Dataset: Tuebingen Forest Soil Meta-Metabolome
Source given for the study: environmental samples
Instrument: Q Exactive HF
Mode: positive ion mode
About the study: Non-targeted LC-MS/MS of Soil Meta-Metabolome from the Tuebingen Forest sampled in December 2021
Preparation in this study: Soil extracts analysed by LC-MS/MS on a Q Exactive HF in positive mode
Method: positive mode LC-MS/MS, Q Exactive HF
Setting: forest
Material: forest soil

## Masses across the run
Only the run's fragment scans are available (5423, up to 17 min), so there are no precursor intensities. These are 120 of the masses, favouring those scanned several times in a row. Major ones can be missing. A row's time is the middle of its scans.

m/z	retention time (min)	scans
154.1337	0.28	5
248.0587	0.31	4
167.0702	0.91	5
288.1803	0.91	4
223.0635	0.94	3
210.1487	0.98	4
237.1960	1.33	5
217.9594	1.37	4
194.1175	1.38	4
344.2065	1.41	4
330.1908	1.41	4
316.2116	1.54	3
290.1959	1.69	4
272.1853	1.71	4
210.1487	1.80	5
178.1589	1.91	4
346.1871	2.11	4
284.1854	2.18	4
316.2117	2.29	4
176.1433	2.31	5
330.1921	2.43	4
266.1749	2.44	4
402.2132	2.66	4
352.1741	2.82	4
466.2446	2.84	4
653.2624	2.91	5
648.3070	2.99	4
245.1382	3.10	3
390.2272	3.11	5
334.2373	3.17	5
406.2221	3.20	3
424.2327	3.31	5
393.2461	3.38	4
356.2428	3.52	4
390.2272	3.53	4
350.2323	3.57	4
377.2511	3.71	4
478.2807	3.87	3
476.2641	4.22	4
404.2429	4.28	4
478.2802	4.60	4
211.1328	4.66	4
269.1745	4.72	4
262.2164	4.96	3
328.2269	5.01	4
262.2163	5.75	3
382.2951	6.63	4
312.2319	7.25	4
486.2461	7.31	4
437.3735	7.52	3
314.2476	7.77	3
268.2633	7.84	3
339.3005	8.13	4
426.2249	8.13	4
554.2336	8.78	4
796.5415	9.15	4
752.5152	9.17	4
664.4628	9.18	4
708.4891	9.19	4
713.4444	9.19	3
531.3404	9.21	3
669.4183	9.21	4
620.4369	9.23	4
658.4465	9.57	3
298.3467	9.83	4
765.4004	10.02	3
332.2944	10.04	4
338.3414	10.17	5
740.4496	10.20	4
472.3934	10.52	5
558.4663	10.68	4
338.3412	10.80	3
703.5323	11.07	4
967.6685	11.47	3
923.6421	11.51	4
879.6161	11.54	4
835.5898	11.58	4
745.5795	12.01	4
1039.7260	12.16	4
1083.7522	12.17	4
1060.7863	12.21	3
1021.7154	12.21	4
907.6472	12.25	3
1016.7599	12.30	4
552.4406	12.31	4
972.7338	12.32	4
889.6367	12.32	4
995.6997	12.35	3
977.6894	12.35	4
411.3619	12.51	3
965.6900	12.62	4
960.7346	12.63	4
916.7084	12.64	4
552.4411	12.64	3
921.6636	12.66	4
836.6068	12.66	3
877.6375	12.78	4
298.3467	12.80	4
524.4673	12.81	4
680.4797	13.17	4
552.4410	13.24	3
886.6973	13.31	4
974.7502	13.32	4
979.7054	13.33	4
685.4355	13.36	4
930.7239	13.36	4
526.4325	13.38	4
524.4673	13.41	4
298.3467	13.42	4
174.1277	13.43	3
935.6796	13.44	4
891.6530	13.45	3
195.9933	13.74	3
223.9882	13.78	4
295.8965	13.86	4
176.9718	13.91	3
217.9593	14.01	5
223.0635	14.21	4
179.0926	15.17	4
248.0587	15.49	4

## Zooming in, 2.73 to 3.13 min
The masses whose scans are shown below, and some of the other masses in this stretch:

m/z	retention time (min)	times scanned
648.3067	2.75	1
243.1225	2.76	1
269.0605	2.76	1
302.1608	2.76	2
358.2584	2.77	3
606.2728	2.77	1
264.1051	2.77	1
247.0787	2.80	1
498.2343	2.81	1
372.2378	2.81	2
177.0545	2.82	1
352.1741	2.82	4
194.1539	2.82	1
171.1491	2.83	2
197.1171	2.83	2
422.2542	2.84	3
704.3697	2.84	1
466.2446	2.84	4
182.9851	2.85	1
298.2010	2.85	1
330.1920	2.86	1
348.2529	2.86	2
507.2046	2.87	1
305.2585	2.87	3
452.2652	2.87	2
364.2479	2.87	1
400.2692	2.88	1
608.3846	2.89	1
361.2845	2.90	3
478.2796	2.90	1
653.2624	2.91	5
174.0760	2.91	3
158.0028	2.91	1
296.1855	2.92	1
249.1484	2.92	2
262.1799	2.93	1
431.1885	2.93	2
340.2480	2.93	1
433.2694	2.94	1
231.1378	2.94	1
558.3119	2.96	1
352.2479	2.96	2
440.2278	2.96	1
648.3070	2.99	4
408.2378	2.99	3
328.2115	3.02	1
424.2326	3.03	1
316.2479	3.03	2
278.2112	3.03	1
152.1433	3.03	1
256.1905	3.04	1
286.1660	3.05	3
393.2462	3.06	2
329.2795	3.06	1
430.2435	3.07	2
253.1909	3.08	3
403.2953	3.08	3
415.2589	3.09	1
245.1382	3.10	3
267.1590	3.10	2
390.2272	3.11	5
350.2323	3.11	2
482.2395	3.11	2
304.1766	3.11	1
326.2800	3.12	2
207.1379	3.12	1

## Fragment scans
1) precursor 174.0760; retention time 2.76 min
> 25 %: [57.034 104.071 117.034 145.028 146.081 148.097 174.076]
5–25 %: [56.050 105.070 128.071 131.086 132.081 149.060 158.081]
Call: Best ion formula, uncertain: C7H12NO4+.

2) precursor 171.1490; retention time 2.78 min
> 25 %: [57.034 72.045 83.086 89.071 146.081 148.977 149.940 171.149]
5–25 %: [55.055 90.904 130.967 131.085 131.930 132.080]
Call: C9H19N2O+; most likely C9H18N2O as [M+H]+. No structure assigned. Confidence 0.81.
Assigned peaks:
  171.149 = C9H19N2O+ precursor
  89.071 = C3H9N2O+ loss of C6H10
  83.086 = C6H11+ loss of C3H8N2O
  72.045 = C3H6NO+ loss of C6H13N
  57.034 = C3H5O+
  55.055 = C4H7+

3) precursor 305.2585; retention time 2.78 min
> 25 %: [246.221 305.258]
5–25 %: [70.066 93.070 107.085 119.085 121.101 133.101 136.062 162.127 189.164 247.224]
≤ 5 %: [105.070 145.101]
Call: Best ion formula, uncertain: C19H33N2O+. Confidence 0.82.
Assigned peaks:
  305.258 = C19H33N2O+ precursor
  246.221 = C17H28N+ loss of C2H5NO
  189.164 = C14H21+
  162.127 = C11H16N+
  119.085 = C9H11+
  107.085 = C8H11+
  105.070 = C8H9+
  93.070 = C7H9+
  70.066 = C4H8N+

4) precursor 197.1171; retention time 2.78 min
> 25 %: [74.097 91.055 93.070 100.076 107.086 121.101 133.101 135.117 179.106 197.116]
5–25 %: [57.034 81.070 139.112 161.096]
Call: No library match. No confident formula. Neutral losses: H2O to 179.106, 2 H2O to 161.096. Small ions: 139.112 C9H15O+, 107.086 C8H11+, 93.070 C7H9+, 91.055 C7H7+, 81.070 C6H9+, 74.097 C4H12N+.

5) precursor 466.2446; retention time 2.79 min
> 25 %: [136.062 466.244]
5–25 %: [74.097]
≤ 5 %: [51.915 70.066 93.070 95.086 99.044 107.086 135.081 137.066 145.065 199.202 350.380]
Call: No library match. No confident formula. Small ions: 107.086 C8H11+, 99.044 C5H7O2+.

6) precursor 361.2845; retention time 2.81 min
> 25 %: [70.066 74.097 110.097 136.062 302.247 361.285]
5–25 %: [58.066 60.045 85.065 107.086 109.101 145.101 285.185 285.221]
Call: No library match. No confident formula. Small ions: 110.097 C7H12N+, 109.101 C8H13+, 107.086 C8H11+, 85.065 C5H9O+.

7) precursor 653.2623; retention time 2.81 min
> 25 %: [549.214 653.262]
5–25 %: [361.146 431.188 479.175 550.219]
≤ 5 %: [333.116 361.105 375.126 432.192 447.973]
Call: C26H46NaO17+; most likely C26H46O17 as [M+Na]+. No structure assigned.

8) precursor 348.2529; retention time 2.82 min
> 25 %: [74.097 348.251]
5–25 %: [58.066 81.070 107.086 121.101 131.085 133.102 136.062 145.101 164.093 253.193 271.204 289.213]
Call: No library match. No confident formula. Small ions: 107.086 C8H11+, 81.070 C6H9+, 74.097 C4H12N+.

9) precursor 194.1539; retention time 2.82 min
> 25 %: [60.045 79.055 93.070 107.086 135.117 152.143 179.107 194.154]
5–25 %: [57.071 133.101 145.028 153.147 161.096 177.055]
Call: C12H20NO+; most likely C12H19NO as [M+H]+. No structure assigned. Confidence 0.79.
Assigned peaks:
  194.154 = C12H20NO+ precursor
  152.143 = C10H18N+ loss of C2H2O
  107.086 = C8H11+ loss of C4H9NO
  93.070 = C7H9+
  79.055 = C6H7+
  60.045 = C2H6NO+
  57.071 = C4H9+

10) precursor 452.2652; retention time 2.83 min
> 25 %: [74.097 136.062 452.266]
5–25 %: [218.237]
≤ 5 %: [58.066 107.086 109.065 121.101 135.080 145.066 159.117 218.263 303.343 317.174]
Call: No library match. No confident formula. Small ions: 135.080 C9H11O+, 107.086 C8H11+, 74.097 C4H12N+, 58.066 C3H8N+.

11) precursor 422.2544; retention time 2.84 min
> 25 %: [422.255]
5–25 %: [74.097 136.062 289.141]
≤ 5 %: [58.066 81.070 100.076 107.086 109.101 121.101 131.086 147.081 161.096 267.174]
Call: Best ion formula, uncertain: C23H36NO6+. This scan alone may not settle the call. Confidence 0.77.
Assigned peaks:
  422.255 = C23H36NO6+ precursor
  161.096 = C11H13O+
  147.081 = C10H11O+
  109.101 = C8H13+
  107.086 = C8H11+
  100.076 = C5H10NO+
  81.070 = C6H9+
  74.097 = C4H12N+
  58.066 = C3H8N+

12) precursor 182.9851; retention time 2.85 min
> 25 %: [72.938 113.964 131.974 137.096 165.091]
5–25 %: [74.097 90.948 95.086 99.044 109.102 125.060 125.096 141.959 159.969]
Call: Reads as iron adduct ion (FeC5H7N2O2+). This scan alone may not settle the call. Confidence 0.92.

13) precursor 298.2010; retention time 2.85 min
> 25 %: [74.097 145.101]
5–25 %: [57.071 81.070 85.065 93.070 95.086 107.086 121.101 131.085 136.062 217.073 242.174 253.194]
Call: Composition C16H28NO4+; not identified further. Confidence 1.00.
Assigned peaks:
  107.086 = C8H11+
  95.086 = C7H11+
  93.070 = C7H9+
  85.065 = C5H9O+
  81.070 = C6H9+
  57.071 = C4H9+

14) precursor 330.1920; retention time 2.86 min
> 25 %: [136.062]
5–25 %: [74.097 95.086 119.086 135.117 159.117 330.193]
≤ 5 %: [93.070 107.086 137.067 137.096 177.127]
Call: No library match. No confident formula. Small ions: 119.086 C9H11+, 95.086 C7H11+.

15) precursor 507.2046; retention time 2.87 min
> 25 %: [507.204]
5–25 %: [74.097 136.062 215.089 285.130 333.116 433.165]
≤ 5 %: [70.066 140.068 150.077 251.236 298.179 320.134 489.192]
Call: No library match. No confident formula. Small ions: 74.097 C4H12N+, 70.066 C4H8N+.

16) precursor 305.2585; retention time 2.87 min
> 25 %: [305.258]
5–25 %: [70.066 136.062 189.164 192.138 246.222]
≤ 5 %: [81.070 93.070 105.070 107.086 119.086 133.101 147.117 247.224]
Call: Best ion formula, uncertain: C19H33N2O+. Confidence 0.82.
Assigned peaks:
  305.258 = C19H33N2O+ precursor
  246.222 = C17H28N+ loss of C2H5NO
  192.138 = C12H18NO+
  189.164 = C14H21+
  119.086 = C9H11+
  107.086 = C8H11+
  105.070 = C8H9+
  93.070 = C7H9+
  81.070 = C6H9+
  70.066 = C4H8N+

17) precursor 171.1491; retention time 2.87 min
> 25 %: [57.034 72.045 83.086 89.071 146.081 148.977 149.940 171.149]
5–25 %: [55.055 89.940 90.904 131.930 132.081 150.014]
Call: C9H19N2O+; most likely C9H18N2O as [M+H]+. No structure assigned. Confidence 0.81.
Assigned peaks:
  171.149 = C9H19N2O+ precursor
  89.071 = C3H9N2O+ loss of C6H10
  83.086 = C6H11+ loss of C3H8N2O
  72.045 = C3H6NO+ loss of C6H13N
  57.034 = C3H5O+
  55.055 = C4H7+

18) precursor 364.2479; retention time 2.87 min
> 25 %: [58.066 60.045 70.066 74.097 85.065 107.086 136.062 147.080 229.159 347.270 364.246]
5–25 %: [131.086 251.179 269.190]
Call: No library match. No confident formula. Small ions: 107.086 C8H11+, 85.065 C5H9O+.

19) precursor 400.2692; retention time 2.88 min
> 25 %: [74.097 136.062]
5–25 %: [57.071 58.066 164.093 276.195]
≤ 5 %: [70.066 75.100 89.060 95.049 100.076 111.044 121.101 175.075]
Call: Best ion formula, uncertain: C21H38NO6+. Confidence 0.83.
Assigned peaks:
  95.049 = C6H7O+
  57.071 = C4H9+

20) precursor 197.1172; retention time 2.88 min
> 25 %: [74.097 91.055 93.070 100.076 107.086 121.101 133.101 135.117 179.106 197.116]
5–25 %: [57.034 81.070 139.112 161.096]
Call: Composition C11H17O3+; not identified further. Confidence 1.00.
Assigned peaks:
  197.116 = C11H17O3+ precursor
  179.106 = C11H15O2+ loss of H2O
  161.096 = C11H13O+ loss of 2 H2O
  139.112 = C9H15O+ loss of C2H2O2
  107.086 = C8H11+ loss of C3H6O3
  93.070 = C7H9+
  91.055 = C7H7+
  81.070 = C6H9+
  57.034 = C3H5O+

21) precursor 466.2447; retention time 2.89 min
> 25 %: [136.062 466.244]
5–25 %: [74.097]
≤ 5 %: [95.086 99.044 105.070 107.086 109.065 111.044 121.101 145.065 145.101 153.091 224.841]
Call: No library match. No confident formula. Small ions: 145.065 C10H9O+, 109.065 C7H9O+, 107.086 C8H11+, 99.044 C5H7O2+, 74.097 C4H12N+.

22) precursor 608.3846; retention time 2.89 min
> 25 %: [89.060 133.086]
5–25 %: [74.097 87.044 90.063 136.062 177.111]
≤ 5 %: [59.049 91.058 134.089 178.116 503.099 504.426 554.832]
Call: Composition C26H58NO14+; not identified further. Confidence 0.99.
Assigned peaks:
  177.111 = C8H17O4+
  89.060 = C4H9O2+
  87.044 = C4H7O2+

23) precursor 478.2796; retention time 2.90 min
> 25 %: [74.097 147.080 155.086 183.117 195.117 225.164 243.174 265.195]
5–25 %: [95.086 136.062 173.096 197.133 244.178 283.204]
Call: Best ion formula, uncertain: C26H40NO7+. Confidence 0.60.
Assigned peaks:
  265.195 = C20H25+
  243.174 = C17H23O+
  225.164 = C17H21+
  197.133 = C15H17+
  195.117 = C15H15+
  183.117 = C14H15+
  173.096 = C12H13O+
  155.086 = C12H11+
  147.080 = C10H11O+
  95.086 = C7H11+
  74.097 = C4H12N+

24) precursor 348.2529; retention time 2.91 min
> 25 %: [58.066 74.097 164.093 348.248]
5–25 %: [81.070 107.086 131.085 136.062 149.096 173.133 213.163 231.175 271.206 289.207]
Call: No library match. No confident formula. Small ions: 149.096 C10H13O+, 107.086 C8H11+, 81.070 C6H9+.

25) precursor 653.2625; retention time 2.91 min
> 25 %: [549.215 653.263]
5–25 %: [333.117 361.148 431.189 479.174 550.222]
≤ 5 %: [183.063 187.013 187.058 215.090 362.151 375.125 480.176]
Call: [M+Na]+ of C26H46O17; a weak lead is COC1C(C)OC(OC2C(C)OC(OC3C(O)C(C)OC(OC4C(O)OC(C)C(O)C4O)C3O)C(OC)C2O)C(O)C1O or something close to it. Confidence 0.50. Class: Organooxygen compounds.
Assigned peaks:
  653.263 = C26H46NaO17+ precursor
  549.215 = C22H38NaO14+
  479.174 = C18H32NaO13+
  431.189 = C18H32NaO10+
  215.090 = C8H16NaO5+
  187.058 = C6H12NaO5+
  183.063 = C7H12NaO4+

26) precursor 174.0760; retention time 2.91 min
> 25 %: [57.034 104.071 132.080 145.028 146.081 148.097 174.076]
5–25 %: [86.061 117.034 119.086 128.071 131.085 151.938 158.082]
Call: Best ion formula, uncertain: C7H12NO4+.

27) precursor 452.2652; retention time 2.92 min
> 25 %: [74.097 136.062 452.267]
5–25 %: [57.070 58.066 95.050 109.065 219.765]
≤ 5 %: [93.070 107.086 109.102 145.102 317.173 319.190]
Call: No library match. No confident formula. Small ions: 109.065 C7H9O+, 107.086 C8H11+, 93.070 C7H9+, 57.070 C4H9+.

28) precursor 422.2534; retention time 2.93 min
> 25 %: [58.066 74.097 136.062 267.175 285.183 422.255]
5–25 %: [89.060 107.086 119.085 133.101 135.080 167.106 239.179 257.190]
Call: Best ion formula, uncertain: C23H36NO6+. Confidence 0.83.
Candidates for C23H32O6 [M+NH4]+, with the chance of each:
  CC(=O)OC1CCC2(C)C(=CC(=O)C3C2CCC2(C)C(O)C(OC(C)=O)CC32)C1 (11%)
  something else (89%)
Assigned peaks:
  422.255 = C23H36NO6+ precursor
  257.190 = C18H25O+
  239.179 = C18H23+
  167.106 = C10H15O2+
  135.080 = C9H11O+
  119.085 = C9H11+
  107.086 = C8H11+
  74.097 = C4H12N+
  58.066 = C3H8N+

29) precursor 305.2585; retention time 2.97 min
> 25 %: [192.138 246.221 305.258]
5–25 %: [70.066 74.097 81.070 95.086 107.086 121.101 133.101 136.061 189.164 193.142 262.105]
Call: Best ion formula, uncertain: C19H33N2O+. Confidence 0.82.
Assigned peaks:
  305.258 = C19H33N2O+ precursor
  246.221 = C17H28N+ loss of C2H5NO
  192.138 = C12H18NO+
  189.164 = C14H21+
  107.086 = C8H11+
  95.086 = C7H11+
  81.070 = C6H9+
  74.097 = C4H12N+
  70.066 = C4H8N+

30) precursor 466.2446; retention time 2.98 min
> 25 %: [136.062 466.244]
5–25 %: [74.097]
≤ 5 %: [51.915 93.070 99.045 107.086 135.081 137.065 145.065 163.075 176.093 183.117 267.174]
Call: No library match. No confident formula. Small ions: 74.097 C4H12N+.

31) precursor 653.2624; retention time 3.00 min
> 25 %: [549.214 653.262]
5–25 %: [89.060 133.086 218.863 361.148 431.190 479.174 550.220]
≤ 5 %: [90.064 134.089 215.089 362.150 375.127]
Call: C26H46NaO17+; most likely C26H46O17 as [M+Na]+. No structure assigned. Confidence 0.94.
Assigned peaks:
  653.262 = C26H46NaO17+ precursor
  479.174 = C18H32NaO13+
  431.190 = C18H32NaO10+
  375.127 = C14H24NaO10+
  361.148 = C14H26NaO9+
  215.089 = C8H16NaO5+
  89.060 = C4H9O2+

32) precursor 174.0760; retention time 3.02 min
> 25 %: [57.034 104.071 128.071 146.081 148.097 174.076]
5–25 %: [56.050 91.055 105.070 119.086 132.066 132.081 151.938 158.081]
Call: Composition C7H12NO4+; not identified further. Confidence 0.98.
Assigned peaks:
  174.076 = C7H12NO4+ precursor
  146.081 = C6H12NO3+ loss of CO
  132.066 = C5H10NO3+ loss of C2H2O
  128.071 = C6H10NO2+ loss of CH2O2
  104.071 = C4H10NO2+ loss of C3H2O2
  57.034 = C3H5O+
  56.050 = C3H6N+

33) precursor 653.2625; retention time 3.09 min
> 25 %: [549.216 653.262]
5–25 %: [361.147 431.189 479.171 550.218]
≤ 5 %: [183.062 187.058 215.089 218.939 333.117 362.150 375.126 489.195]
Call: C26H46NaO17+; most likely C26H46O17 as [M+Na]+. No structure assigned. Confidence 0.97. Class: Organooxygen compounds.
Assigned peaks:
  653.262 = C26H46NaO17+ precursor
  549.216 = C22H38NaO14+
  489.195 = C20H34NaO12+
  431.189 = C18H32NaO10+
  375.126 = C14H24NaO10+
  361.147 = C14H26NaO9+
  333.117 = C12H22NaO9+
  215.089 = C8H16NaO5+
  187.058 = C6H12NaO5+
  183.062 = C7H12NaO4+

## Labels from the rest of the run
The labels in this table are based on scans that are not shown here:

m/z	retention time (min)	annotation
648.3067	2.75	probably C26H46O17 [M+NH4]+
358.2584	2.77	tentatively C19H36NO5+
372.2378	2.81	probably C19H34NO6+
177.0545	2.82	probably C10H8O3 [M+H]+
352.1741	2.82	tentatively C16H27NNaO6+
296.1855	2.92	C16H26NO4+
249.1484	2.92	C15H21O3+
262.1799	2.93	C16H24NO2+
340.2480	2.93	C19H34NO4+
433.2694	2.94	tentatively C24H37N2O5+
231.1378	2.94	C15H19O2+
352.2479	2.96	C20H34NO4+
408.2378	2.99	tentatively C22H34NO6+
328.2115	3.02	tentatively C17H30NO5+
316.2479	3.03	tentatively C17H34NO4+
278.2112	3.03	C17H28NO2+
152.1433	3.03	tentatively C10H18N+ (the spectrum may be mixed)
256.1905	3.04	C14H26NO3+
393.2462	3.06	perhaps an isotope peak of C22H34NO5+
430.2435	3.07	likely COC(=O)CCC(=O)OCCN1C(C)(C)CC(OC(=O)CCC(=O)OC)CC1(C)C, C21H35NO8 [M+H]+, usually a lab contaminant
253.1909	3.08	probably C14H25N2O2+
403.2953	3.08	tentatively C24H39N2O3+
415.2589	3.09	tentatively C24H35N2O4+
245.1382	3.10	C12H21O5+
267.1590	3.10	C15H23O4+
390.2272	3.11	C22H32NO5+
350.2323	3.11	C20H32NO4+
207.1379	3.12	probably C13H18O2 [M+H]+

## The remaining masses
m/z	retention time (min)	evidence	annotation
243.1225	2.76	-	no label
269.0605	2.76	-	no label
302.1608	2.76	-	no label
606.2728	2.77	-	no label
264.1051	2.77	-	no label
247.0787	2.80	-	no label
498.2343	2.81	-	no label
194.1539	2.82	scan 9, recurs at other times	probably C12H19NO [M+H]+ (perhaps background, or a peak's tail)
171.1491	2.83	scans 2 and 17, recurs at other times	probably C9H18N2O [M+H]+ (perhaps background, or a peak's tail)
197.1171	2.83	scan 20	C11H17O3+
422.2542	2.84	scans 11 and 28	tentatively C23H36NO6+
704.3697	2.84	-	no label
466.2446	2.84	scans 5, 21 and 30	no label
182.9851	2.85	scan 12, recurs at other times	probably an iron adduct ion (perhaps background, or a peak's tail)
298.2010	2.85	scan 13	C16H28NO4+
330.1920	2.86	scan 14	no label
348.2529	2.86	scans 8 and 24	no label
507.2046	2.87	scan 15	no label
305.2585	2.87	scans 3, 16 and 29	tentatively C19H33N2O+
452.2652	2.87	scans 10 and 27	no label
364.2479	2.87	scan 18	no label
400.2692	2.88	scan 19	tentatively C21H38NO6+
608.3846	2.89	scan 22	C26H58NO14+
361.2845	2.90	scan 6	no label
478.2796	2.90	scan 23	tentatively C26H40NO7+
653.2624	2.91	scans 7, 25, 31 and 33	tentatively COC1C(C)OC(OC2C(C)OC(OC3C(O)C(C)OC(OC4C(O)OC(C)C(O)C4O)C3O)C(OC)C2O)C(O)C1O or an isomer, C26H46O17 [M+Na]+
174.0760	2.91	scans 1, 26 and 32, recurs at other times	tentatively C7H12NO4+ (perhaps background, or a peak's tail)
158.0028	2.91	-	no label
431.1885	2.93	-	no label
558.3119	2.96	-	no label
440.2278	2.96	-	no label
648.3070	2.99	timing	probably [M+NH4]+ of the molecule that gives 653.2624 (C26H46O17)
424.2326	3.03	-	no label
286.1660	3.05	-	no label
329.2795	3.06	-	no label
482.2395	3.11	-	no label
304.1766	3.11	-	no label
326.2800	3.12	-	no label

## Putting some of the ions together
- At 2.91 min, 2 masses probably come from one molecule, tentatively COC1C(C)OC(OC2C(C)OC(OC3C(O)C(C)OC(OC4C(O)OC(C)C(O)C4O)C3O)C(OC)C2O)C(O)C1O or an isomer (C26H46O17): 653.2624 [M+Na]+ and 648.3070 [M+NH4]+.